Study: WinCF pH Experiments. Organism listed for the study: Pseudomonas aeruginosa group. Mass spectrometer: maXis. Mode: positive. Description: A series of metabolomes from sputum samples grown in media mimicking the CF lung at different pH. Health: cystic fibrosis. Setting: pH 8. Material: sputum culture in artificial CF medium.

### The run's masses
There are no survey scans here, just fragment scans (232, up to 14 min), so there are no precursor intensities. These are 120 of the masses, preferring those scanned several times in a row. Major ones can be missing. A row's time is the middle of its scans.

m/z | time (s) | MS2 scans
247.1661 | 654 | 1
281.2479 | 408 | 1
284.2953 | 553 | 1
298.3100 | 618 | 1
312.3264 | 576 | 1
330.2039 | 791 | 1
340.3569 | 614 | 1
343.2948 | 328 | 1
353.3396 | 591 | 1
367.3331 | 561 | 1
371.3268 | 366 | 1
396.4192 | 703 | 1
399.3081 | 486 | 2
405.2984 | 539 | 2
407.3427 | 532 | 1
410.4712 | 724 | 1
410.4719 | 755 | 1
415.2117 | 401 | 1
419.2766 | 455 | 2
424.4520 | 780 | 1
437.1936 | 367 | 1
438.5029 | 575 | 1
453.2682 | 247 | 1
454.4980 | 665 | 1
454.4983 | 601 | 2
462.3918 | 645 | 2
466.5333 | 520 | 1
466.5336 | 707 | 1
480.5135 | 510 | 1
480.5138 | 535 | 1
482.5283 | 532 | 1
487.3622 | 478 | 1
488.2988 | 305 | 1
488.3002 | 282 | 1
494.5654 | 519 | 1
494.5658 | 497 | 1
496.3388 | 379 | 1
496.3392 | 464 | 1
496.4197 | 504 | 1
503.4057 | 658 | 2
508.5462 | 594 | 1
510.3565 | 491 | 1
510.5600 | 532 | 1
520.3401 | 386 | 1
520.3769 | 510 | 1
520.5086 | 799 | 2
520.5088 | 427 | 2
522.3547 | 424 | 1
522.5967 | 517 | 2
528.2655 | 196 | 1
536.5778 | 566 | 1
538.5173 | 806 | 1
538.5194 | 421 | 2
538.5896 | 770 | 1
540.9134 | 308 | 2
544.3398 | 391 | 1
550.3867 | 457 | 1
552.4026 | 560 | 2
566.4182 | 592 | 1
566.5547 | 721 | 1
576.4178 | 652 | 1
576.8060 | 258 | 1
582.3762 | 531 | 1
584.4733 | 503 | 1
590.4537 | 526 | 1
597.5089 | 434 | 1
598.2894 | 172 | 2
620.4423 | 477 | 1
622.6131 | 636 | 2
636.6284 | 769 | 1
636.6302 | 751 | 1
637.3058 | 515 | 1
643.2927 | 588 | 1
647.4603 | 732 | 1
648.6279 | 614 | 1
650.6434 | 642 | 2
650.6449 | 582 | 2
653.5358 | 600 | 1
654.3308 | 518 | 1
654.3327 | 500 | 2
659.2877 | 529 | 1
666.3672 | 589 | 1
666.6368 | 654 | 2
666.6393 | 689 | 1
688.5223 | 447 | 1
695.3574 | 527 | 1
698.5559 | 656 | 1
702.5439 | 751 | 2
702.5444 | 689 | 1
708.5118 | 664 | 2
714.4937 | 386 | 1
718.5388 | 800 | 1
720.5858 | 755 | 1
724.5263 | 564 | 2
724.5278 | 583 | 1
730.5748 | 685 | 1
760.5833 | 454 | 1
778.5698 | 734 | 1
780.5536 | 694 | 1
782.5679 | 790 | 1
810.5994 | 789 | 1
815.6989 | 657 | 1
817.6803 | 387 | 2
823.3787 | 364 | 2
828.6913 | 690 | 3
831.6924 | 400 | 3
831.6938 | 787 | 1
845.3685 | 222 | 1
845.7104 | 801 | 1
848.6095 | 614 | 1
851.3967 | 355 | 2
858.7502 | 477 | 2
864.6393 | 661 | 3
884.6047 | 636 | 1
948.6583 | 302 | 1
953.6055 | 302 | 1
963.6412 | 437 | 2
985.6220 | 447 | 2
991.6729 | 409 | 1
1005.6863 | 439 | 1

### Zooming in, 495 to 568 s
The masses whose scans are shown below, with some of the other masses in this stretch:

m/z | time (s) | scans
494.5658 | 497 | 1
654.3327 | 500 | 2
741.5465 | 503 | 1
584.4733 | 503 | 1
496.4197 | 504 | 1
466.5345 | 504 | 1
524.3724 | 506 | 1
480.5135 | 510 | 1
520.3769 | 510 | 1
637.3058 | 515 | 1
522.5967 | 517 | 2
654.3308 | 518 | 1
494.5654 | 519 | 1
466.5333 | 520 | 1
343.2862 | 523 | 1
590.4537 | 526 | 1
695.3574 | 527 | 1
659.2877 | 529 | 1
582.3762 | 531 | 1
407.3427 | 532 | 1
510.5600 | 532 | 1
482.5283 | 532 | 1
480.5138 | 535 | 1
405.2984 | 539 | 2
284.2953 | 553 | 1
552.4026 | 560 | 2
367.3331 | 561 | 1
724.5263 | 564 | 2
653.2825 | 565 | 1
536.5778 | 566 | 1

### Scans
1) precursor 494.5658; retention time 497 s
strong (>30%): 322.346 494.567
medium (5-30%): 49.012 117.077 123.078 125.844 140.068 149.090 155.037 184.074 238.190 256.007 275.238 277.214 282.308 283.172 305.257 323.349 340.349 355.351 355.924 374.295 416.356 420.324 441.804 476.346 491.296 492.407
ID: Best ion formula, uncertain: C34H72N+. Much of the strong signal is not assigned to this ion.

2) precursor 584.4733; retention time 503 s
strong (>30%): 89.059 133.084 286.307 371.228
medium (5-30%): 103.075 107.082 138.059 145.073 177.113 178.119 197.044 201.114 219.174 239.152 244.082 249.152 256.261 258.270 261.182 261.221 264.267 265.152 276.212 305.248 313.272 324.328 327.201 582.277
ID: Best ion formula, uncertain: C30H66NO9+.

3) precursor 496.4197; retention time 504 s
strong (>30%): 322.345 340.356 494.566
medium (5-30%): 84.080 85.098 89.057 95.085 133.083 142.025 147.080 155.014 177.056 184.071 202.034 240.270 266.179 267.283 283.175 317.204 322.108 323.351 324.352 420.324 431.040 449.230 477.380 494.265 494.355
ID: Best ion formula, uncertain: C26H58NO7+. A better scan would help confirm this.

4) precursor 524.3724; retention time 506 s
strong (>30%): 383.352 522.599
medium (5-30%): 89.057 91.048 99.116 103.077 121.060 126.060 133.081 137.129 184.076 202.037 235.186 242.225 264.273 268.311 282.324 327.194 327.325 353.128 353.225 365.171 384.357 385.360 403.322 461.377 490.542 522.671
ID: Best ion formula, uncertain: C26H55NO7P+.

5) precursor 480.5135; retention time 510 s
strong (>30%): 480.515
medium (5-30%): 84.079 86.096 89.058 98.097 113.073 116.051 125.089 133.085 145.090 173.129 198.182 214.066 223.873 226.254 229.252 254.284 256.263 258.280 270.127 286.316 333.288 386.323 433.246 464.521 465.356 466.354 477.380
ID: Best ion formula, uncertain: C32H66NO+.

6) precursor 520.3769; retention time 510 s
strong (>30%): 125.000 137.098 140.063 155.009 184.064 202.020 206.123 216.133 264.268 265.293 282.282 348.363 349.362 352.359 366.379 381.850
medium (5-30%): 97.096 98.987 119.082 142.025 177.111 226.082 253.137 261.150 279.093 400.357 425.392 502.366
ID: Ion formula C27H55NO6P+; adduct and structure open. A better scan would help confirm this.

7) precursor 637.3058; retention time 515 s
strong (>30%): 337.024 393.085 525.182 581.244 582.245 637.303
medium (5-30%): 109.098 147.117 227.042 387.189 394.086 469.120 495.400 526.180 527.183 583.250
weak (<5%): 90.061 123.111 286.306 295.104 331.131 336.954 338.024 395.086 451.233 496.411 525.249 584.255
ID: Best ion formula, uncertain: C33H51O8P2+. Estimated probability 0.58.
Peak formulas, by exact mass: 637.303 C33H51O8P2+ (precursor) | 581.244 C29H43O8P2+ (C4H8 lost) | 525.182 C25H35O8P2+ | 469.120 C21H27O8P2+ | 393.085 C15H23O8P2+ | 147.117 C11H15+
Structure candidates for C33H50O8P2 [M+H]+, most likely first: CC(C)(C)c1ccc(OP2(=O)OCC3(CO2)COP(=O)(Oc2ccc(C(C)(C)C)cc2C(C)(C)C)OC3)c(C(C)(C)C)c1, p=0.47 | not listed, p=0.53

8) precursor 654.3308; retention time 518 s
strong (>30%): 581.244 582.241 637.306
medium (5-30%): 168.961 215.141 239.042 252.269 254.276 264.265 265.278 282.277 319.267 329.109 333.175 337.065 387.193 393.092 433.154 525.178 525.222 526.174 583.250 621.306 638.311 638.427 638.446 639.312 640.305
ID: Best ion formula, uncertain: C33H54NO8P2+. The call may need more than this one scan. Estimated probability 0.54.
Peak formulas, by exact mass: 637.306 C33H51O8P2+ (NH3 lost) | 582.241 C28H42NO8P2+ (C5H12 lost) | 581.244 C29H43O8P2+ (C4H11N lost) | 526.174 C24H34NO8P2+ | 525.178 C25H35O8P2+ | 433.154 C19H31O7P2+ | 282.277 C18H36NO+ | 252.269 C17H34N+

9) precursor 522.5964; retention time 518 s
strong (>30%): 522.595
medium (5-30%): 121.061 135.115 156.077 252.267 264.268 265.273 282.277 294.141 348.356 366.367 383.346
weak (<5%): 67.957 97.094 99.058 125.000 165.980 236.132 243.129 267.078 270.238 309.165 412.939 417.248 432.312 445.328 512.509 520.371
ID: Best ion formula, uncertain: C36H76N+.

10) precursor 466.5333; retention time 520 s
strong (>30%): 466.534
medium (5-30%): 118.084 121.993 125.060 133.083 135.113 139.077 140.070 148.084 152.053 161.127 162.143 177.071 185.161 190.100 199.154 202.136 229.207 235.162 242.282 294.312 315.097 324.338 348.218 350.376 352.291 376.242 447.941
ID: Best ion formula, uncertain: C32H68N+. A better scan would help confirm this.

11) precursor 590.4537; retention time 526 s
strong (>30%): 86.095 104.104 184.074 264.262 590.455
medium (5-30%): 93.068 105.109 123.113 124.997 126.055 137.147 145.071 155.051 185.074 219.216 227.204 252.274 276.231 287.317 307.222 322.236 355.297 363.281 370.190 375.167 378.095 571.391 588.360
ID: Best ion formula, uncertain: C32H65NO6P+. Much of the strong signal is not assigned to this ion.

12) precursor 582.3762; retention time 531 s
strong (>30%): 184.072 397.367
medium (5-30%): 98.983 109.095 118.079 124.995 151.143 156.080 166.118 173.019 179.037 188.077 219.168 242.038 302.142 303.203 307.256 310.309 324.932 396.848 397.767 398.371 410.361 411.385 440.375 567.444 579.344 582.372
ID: Best ion formula, uncertain: C28H57NO9P+. Estimated probability 0.57.
Peak formulas, by exact mass: 582.372 C28H57NO9P+ (precursor) | 440.375 C26H50NO4+ | 411.385 C26H51O3+ | 410.361 C25H48NO3+ | 397.367 C25H49O3+ | 310.309 C20H40NO+ | 156.080 C11H10N+

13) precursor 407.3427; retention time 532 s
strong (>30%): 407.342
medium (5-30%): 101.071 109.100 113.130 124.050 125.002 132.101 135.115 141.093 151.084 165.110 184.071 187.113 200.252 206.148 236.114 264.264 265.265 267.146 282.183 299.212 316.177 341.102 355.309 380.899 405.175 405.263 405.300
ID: By mass alone: 124.050 C5H6N3O+, 101.071 C4H9N2O+.

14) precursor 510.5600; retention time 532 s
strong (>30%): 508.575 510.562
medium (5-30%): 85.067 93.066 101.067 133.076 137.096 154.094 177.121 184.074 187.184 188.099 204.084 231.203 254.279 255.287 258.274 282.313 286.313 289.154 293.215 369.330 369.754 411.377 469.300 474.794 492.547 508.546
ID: Precursor loses H2O to 492.547. By mass alone: 133.076 C8H9N2+.

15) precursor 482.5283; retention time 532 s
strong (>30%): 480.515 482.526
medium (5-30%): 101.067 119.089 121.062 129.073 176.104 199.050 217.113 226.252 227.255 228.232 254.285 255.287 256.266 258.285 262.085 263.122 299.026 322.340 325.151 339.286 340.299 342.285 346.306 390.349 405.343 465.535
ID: Ion formula C32H68NO+; adduct and structure open. A better scan would help confirm this.

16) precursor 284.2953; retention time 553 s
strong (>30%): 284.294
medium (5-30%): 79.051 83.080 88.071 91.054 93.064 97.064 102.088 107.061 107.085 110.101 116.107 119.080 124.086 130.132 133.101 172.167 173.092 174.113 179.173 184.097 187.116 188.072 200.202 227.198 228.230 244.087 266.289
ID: Best ion formula, uncertain: C18H38NO+. Much of the strong signal is not assigned to this ion.

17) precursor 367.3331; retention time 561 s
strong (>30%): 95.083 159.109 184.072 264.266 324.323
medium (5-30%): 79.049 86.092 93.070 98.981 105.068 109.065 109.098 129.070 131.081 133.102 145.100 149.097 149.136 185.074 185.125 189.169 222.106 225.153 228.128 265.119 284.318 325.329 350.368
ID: By mass alone: 149.097 C10H13O+, 145.100 C11H13+, 133.102 C10H13+, 129.070 C10H9+, 109.065 C7H9O+, 93.070 C7H9+.

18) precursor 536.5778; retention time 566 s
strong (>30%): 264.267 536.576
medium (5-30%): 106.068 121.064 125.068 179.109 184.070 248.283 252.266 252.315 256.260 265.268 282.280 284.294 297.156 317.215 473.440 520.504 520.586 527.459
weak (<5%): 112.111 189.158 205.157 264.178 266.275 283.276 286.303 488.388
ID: Best ion formula, uncertain: C36H74NO+. Estimated probability 0.52.
Peak formulas, by exact mass: 536.576 C36H74NO+ (precursor) | 284.294 C18H38NO+ | 282.280 C18H36NO+ | 112.111 C7H14N+

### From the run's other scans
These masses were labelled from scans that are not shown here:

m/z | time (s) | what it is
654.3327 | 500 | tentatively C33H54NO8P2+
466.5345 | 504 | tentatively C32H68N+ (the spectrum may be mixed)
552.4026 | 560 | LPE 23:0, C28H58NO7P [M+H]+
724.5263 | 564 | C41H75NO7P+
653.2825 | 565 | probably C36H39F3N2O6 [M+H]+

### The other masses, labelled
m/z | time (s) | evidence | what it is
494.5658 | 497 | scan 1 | tentatively C34H72N+ (the spectrum may be mixed)
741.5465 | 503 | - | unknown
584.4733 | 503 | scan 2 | tentatively C30H66NO9+
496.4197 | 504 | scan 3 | tentatively C26H58NO7+
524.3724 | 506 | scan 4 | tentatively C26H55NO7P+
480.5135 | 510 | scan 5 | tentatively C32H66NO+
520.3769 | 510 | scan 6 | probably C27H55NO6P+
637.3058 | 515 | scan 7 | tentatively C33H51O8P2+
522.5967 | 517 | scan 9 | tentatively C36H76N+
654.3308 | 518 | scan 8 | tentatively C33H54NO8P2+
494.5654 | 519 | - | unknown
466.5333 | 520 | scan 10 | tentatively C32H68N+
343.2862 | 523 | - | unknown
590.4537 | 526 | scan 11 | tentatively C32H65NO6P+ (the spectrum may be mixed)
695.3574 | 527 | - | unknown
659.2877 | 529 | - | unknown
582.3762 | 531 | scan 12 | tentatively C28H57NO9P+
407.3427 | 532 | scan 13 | unknown
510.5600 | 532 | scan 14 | unknown
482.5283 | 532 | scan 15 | probably C32H68NO+
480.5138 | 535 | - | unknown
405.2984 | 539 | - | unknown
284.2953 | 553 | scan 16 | tentatively C18H38NO+ (the spectrum may be mixed)
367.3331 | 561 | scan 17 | unknown
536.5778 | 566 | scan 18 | tentatively C36H74NO+